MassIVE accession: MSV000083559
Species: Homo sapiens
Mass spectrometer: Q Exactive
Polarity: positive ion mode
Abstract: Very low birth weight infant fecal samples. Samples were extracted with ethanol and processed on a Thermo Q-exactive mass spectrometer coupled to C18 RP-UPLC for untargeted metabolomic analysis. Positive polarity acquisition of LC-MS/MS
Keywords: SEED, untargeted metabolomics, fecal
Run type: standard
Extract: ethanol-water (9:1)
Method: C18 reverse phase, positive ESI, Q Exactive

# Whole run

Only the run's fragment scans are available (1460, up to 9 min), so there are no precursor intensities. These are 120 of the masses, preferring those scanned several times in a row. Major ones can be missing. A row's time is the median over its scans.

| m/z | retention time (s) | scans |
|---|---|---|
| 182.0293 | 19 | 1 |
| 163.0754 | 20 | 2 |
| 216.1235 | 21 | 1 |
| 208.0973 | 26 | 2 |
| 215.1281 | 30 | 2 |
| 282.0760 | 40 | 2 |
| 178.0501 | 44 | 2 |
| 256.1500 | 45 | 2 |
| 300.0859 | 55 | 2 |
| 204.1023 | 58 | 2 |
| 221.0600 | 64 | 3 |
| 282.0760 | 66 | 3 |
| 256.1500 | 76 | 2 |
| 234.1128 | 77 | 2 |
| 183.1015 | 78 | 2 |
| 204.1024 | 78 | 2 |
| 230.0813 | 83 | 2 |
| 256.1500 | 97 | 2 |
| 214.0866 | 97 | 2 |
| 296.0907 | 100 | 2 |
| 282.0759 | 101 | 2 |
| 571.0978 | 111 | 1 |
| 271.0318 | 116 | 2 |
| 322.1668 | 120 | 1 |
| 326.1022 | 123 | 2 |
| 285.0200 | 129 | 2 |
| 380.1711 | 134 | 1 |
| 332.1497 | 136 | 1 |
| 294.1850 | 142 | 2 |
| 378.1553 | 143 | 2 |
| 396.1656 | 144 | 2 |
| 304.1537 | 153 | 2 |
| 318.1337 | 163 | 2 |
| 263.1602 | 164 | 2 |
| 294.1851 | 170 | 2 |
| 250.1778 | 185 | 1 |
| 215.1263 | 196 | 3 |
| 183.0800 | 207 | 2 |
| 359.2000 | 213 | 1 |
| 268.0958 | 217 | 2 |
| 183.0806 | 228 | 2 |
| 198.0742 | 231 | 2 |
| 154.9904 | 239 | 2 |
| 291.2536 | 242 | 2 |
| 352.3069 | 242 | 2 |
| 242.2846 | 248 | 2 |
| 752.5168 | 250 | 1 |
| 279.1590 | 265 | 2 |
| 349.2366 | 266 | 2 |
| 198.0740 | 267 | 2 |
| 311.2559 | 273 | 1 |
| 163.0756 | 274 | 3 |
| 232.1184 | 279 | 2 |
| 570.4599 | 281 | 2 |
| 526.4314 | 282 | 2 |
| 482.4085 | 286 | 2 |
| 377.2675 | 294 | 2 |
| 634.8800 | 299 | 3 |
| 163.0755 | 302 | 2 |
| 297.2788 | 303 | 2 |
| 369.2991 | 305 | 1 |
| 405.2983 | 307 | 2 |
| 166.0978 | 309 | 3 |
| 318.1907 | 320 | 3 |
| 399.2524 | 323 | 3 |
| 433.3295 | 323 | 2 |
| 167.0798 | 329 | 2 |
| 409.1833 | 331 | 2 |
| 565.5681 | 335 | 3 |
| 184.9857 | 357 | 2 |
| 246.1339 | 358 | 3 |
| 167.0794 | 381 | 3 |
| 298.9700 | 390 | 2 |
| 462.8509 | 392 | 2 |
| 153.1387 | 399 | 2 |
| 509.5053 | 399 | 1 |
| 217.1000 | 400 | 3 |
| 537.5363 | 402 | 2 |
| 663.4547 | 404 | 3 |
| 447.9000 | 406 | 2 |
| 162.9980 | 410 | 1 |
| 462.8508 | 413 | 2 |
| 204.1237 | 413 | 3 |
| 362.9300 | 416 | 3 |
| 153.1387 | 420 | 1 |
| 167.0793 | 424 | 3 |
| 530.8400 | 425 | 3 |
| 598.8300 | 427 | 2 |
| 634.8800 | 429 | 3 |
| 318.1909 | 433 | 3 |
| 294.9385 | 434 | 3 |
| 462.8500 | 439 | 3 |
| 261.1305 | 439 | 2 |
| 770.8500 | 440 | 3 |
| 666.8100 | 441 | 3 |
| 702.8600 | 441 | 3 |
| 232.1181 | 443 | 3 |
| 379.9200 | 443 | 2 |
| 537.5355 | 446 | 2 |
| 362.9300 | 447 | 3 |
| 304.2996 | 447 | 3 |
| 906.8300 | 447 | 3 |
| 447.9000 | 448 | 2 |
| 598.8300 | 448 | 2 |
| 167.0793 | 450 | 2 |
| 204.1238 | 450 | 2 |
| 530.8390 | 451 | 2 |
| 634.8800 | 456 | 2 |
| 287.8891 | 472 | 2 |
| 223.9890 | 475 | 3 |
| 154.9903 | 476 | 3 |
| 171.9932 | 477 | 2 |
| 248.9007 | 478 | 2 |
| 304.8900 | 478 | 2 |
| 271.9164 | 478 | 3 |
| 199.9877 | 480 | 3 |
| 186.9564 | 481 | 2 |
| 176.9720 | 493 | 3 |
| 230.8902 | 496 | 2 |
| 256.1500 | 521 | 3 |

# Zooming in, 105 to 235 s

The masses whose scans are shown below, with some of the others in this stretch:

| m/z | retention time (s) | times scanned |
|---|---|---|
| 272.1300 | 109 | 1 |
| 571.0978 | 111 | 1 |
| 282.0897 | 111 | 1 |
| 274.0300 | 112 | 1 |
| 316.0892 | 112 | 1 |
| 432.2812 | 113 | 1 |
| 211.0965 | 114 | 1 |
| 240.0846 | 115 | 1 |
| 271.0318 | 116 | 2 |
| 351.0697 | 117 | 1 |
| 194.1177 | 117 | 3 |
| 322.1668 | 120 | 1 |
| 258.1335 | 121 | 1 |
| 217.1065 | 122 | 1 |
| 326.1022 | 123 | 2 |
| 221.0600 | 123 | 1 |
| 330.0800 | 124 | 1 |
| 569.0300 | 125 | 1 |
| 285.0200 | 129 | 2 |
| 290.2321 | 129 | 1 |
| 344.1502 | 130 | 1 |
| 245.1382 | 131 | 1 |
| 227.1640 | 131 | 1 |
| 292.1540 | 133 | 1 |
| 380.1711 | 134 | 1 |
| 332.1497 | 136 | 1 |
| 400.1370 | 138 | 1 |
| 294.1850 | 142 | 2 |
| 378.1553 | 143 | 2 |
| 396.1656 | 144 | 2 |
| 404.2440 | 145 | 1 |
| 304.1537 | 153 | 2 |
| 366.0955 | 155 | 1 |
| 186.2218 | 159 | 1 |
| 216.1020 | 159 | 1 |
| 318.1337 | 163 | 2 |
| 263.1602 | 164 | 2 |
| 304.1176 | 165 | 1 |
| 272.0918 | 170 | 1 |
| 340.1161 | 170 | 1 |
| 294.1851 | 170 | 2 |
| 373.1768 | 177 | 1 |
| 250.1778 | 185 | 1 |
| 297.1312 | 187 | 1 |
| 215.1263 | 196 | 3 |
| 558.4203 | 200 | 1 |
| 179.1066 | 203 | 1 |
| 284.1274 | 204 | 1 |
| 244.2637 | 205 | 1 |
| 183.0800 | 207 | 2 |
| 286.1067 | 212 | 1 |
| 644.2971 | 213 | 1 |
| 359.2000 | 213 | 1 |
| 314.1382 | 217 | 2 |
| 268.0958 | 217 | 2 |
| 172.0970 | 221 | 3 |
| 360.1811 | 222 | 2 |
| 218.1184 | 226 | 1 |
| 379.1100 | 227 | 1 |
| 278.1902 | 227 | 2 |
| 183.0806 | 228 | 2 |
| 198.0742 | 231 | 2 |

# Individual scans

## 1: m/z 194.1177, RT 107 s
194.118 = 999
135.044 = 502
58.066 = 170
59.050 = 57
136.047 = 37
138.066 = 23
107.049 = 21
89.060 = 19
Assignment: Neutral losses: C3H9N to 135.044. [M]+ of C11H16NO2; a weak lead is (4-carboxyphenyl)methyl-trimethylazanium, C[N+](C)(C)Cc1ccc(C(=O)O)cc1 or something close to it. Confidence 0.52.
Candidates for C11H16NO2 [M]+, with the chance of each:
- 0.39 (4-carboxyphenyl)methyl-trimethylazanium, C[N+](C)(C)Cc1ccc(C(=O)O)cc1
- 0.06 (3-carboxyphenyl)methyl-trimethylazanium, C[N+](C)(C)Cc1cccc(C(=O)O)c1
- 0.55 none of these

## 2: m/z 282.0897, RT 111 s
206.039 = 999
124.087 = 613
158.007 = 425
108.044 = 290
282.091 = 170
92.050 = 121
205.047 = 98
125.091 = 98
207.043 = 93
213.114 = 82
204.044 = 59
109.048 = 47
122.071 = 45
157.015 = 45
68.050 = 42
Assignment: By mass alone: 92.050 C6H6N+. Ranked ion formulas (unconfirmed): C12H16N3O3S+ 0.28.

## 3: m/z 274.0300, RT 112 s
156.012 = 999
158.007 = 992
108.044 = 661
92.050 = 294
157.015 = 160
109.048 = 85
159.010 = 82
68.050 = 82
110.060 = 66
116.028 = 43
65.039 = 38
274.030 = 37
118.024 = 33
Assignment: By mass alone: 92.050 C6H6N+, 68.050 C4H6N+. Ranked ion formulas (unconfirmed): C11H13ClNO3S+ 0.11.

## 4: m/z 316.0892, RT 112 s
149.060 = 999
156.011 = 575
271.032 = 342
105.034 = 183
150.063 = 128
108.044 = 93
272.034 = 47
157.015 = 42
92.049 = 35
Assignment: Neutral losses: C2H7N to 271.032. Ranked ion formulas (unconfirmed): C16H12F2N3O2+ 0.08.

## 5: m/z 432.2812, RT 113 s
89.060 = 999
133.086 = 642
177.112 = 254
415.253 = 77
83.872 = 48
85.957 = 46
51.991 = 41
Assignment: [M+NH4]+ of C18H38O10, probably Nonaethylene glycol, OCCOCCOCCOCCOCCOCCOCCOCCOCCO. Confidence 0.87. Likely class: Organooxygen compounds.
Candidates for C18H38O10 [M+NH4]+, with the chance of each:
- 0.87 Nonaethylene glycol, OCCOCCOCCOCCOCCOCCOCCOCCOCCO
- 0.13 none of these

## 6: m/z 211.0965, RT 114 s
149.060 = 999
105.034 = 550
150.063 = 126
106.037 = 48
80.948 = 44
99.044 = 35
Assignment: [M+H]+ of C11H14O4; a weak lead is 2-(2-Hydroxyethoxy)ethyl benzoate, O=C(OCCOCCO)c1ccccc1 or something close to it. Confidence 0.52.
Candidates for C11H14O4 [M+H]+, with the chance of each:
- 0.44 2-(2-Hydroxyethoxy)ethyl benzoate, O=C(OCCOCCO)c1ccccc1
- 0.56 none of these

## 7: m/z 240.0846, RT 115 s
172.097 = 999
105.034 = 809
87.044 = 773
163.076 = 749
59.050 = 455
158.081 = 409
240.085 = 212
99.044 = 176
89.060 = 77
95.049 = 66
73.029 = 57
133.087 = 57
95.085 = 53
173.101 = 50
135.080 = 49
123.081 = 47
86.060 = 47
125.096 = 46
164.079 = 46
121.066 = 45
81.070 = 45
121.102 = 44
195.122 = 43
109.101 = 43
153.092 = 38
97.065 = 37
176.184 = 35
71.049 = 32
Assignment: Ion C9H15NNaO5+, likely [M+Na]+ of C9H15NO5; structure open. This ion alone may not settle the call. Confidence 0.75.

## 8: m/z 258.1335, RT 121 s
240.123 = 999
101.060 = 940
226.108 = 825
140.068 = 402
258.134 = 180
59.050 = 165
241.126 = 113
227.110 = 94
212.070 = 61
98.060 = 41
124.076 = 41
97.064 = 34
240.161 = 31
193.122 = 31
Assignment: Ion formula probably C12H20NO5+. Confidence 0.50.
Candidates for C12H19NO5 [M+H]+, with the chance of each:
- 0.06 COC(=O)CCCN(C)C(=O)C(C)=C(C)C(=O)O
- 0.04 COC(=O)C1CCCN1C(=O)C(C)C(C)C(=O)O
- 0.03 COC(=O)CCCNC(=O)C1C(C(=O)O)C1(C)C
- 0.87 none of these

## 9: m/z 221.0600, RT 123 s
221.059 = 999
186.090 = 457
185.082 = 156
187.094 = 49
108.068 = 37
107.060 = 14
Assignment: Ion C10H10ClN4+, likely [M+H]+ of C10H9ClN4; structure open. Confidence 0.98.
Candidates for C10H9ClN4 [M+H]+, with the chance of each:
- 0.25 4-N-(6-chloropyridazin-3-yl)benzene-1,4-diamine, Nc1ccc(Nc2ccc(Cl)nn2)cc1
- 0.04 4-N-(5-chloropyrimidin-2-yl)benzene-1,4-diamine, Nc1ccc(Nc2ncc(Cl)cn2)cc1
- 0.03 Nc1ccc(Nc2nccc(Cl)n2)cc1 (in silico)
- 0.68 none of these

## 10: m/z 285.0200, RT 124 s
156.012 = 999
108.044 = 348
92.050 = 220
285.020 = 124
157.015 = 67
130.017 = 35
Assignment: Level 2: Sulfachloropyridazine | C10H9ClN4O2S | [M+H]+ | Nc1ccc(S(=O)(=O)Nc2ccc(Cl)nn2)cc1 The isomer Sulfaclozine (Nc1ccc(S(=O)(=O)Nc2cncc(Cl)n2)cc1) fits about as well.

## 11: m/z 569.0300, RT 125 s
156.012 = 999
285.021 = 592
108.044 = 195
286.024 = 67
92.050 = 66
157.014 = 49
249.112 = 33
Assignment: Appears at about the same time as scan 10, and the two masses fit one molecule, C10H9ClN4O2S, as [M+H]+ there and [2M+H]+ here. So this ion is probably C20H19Cl2N8O4S2+.

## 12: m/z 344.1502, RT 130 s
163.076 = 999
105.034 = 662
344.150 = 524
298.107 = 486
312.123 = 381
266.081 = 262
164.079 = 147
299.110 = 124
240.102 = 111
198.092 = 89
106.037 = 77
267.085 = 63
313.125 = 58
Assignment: Ion C19H22NO5+, likely [M+H]+ of C19H21NO5; structure open. Confidence 0.95.

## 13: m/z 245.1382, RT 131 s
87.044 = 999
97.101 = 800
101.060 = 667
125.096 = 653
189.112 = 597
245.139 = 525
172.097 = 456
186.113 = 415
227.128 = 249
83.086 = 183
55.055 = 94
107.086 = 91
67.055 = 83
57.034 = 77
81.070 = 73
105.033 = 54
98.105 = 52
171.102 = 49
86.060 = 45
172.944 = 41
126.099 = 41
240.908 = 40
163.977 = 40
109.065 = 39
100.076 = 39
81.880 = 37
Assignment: Ion formula probably C12H21O5+. This ion alone may not settle the call. Confidence 0.88.

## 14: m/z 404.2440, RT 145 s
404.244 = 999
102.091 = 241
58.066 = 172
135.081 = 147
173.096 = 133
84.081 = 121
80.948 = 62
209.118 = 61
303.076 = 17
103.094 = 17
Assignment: Ion C23H34NO5+, likely [M+H]+ of C23H33NO5; structure open. Confidence 1.00. Likely class: Benzene and substituted derivatives.
Candidates for C23H33NO5 [M+H]+, with the chance of each:
- 0.17 CN(C)CC(O)COc1ccc(C(C)(C)c2ccc(OCC(O)CO)cc2)cc1 (in silico)
- 0.06 CCNCC(O)COc1ccc(C(C)(C)c2ccc(OCC(O)CO)cc2)cc1 (in silico)
- 0.77 none of these

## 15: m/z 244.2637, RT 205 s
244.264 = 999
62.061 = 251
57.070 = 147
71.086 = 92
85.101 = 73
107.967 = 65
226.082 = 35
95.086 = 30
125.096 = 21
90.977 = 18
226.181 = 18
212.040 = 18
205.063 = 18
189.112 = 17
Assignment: Ion C15H34NO+, likely [M+H]+ of C15H33NO; structure open. Confidence 0.95.
Candidates for C15H33NO [M+H]+, with the chance of each:
- 0.15 2-(tridecan-2-ylamino)ethanol, CCCCCCCCCCCC(C)NCCO
- 0.85 none of these

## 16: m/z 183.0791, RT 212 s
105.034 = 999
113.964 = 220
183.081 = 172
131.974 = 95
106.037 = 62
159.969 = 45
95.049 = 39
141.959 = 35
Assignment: [M+H]+ of C13H10O: Benzophenone, O=C(c1ccccc1)c1ccccc1. Confidence 0.96. Likely class: Benzene and substituted derivatives.
Candidates for C13H10O [M+H]+, with the chance of each:
- 0.96 Benzophenone, O=C(c1ccccc1)c1ccccc1
- 0.04 none of these

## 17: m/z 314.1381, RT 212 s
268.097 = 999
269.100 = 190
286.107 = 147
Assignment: [M+H]+ of C18H19NO4: Coumarin 314, CCOC(=O)c1cc2cc3c4c(c2oc1=O)CCCN4CCC3. Confidence 0.93. Likely class: Coumarins and derivatives.
Candidates for C18H19NO4 [M+H]+, with the chance of each:
- 0.93 Coumarin 314, CCOC(=O)c1cc2cc3c4c(c2oc1=O)CCCN4CCC3
- 0.07 none of these

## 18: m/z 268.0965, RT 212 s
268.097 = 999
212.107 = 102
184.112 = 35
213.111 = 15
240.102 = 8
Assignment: Ion formula C16H14NO3+; adduct and structure open. Confidence 0.99.

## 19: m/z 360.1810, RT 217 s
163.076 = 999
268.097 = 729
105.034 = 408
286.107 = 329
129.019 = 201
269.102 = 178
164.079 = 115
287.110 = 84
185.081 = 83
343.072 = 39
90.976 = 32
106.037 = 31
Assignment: Ion formula C20H26NO5+; adduct and structure open. Confidence 0.92.
Candidates for C20H22O5 [M+NH4]+, with the chance of each:
- 0.19 Di(propylene glycol) dibenzoate, CC(COCC(C)OC(=O)c1ccccc1)OC(=O)c1ccccc1
- 0.81 none of these

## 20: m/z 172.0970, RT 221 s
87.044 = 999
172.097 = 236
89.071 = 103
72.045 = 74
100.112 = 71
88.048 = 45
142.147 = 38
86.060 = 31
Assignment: Ion formula C8H14NO3+; adduct and structure open. Confidence 0.99.

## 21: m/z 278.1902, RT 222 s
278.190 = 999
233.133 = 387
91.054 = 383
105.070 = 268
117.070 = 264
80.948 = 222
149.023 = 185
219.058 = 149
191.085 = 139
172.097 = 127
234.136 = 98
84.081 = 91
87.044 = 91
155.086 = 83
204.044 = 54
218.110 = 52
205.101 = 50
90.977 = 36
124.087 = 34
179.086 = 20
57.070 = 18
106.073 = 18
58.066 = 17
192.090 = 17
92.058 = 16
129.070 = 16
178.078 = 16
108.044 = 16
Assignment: Ion formula C20H24N+; adduct and structure open. Confidence 1.00. Likely class: Dibenzocycloheptenes.

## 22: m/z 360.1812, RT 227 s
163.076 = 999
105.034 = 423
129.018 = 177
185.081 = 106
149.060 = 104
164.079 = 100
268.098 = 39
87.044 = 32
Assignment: Ion C20H26NO5+, likely [M+NH4]+ of C20H22O5; structure open. Confidence 0.95. Likely class: Benzene and substituted derivatives.

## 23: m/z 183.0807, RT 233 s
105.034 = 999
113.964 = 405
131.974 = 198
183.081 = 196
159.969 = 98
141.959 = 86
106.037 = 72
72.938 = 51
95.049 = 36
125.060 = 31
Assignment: [M+H]+ of C13H10O: Benzophenone, O=C(c1ccccc1)c1ccccc1. Confidence 0.95.
Candidates for C13H10O [M+H]+, with the chance of each:
- 0.95 Benzophenone, O=C(c1ccccc1)c1ccccc1
- 0.05 none of these

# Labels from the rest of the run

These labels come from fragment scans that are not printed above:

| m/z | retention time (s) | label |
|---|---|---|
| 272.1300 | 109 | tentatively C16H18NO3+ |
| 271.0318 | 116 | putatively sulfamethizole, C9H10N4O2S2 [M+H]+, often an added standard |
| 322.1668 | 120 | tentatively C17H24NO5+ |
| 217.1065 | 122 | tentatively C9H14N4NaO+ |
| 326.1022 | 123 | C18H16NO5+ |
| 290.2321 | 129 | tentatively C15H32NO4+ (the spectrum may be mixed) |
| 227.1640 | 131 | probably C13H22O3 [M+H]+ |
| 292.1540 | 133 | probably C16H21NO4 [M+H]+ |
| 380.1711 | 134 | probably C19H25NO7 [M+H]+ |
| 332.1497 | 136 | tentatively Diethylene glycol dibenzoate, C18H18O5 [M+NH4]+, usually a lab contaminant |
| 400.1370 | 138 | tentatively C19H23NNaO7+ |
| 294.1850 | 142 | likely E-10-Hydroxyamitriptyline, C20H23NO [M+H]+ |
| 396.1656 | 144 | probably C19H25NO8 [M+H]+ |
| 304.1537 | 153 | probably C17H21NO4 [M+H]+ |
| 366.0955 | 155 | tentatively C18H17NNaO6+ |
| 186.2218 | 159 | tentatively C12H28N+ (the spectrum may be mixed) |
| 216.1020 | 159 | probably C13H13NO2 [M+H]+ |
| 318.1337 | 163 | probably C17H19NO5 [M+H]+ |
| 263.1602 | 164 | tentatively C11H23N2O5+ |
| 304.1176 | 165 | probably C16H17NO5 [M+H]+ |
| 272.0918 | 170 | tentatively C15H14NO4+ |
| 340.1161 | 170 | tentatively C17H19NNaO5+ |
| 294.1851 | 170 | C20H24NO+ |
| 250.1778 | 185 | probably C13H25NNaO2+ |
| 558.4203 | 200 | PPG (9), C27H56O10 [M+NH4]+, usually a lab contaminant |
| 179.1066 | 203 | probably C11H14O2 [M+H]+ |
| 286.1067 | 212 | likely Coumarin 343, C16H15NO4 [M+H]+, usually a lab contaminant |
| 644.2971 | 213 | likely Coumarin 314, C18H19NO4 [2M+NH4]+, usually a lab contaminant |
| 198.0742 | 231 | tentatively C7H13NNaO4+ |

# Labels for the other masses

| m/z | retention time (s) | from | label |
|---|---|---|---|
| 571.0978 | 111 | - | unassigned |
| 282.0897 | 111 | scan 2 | unassigned |
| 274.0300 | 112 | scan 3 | unassigned |
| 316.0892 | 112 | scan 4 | unassigned |
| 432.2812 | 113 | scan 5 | likely Nonaethylene glycol, C18H38O10 [M+NH4]+, usually a lab contaminant |
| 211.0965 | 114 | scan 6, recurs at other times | tentatively 2-(2-Hydroxyethoxy)ethyl benzoate or an isomer, C11H14O4 [M+H]+, usually a lab contaminant (perhaps background, or a peak's tail) |
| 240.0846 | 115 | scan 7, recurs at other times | probably C9H15NO5 [M+Na]+ (perhaps background, or a peak's tail) |
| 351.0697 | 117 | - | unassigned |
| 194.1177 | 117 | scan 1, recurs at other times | tentatively (4-carboxyphenyl)methyl-trimethylazanium or an isomer, C11H16NO2 [M]+, usually a lab contaminant (perhaps background, or a peak's tail) |
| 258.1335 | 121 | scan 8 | tentatively C12H20NO5+ |
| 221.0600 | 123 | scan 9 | probably C10H9ClN4 [M+H]+ |
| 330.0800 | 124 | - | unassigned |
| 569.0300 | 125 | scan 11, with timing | probably [2M+H]+ of the molecule that gives 285.0200 (putatively Sulfachloropyridazine or an isomer), often an added standard |
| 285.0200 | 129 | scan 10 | putatively Sulfachloropyridazine or an isomer, C10H9ClN4O2S [M+H]+, often an added standard |
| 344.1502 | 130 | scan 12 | probably C19H21NO5 [M+H]+ |
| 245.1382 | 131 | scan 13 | tentatively C12H21O5+ |
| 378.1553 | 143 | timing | probably [M+H-H2O]+ of the molecule that gives 396.1656 (C19H25NO8) |
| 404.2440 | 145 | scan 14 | probably C23H33NO5 [M+H]+ |
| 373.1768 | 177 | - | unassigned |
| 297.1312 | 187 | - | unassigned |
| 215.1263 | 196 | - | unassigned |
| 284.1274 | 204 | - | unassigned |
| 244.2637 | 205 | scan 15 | probably C15H33NO [M+H]+ |
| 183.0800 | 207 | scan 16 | Benzophenone, C13H10O [M+H]+, usually a lab contaminant |
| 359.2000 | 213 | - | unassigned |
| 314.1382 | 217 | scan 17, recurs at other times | Coumarin 314, C18H19NO4 [M+H]+, usually a lab contaminant (perhaps background, or a peak's tail) |
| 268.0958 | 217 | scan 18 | C16H14NO3+ |
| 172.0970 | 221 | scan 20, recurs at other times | C8H14NO3+ (perhaps background, or a peak's tail) |
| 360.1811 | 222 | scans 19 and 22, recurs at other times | probably C20H22O5 [M+NH4]+ (perhaps background, or a peak's tail) |
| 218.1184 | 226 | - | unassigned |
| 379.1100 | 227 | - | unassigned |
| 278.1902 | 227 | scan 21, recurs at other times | C20H24N+ (perhaps background, or a peak's tail) |
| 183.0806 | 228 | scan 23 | Benzophenone, C13H10O [M+H]+, usually a lab contaminant |

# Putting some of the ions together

- At 129 s, 2 masses probably come from one molecule, putatively Sulfachloropyridazine or an isomer (C10H9ClN4O2S), often an added standard: 285.0200 [M+H]+ and 569.0300 [2M+H]+.
- At 144 s, 2 masses probably come from one molecule, C19H25NO8: 396.1656 [M+H]+ and 378.1553 [M+H-H2O]+.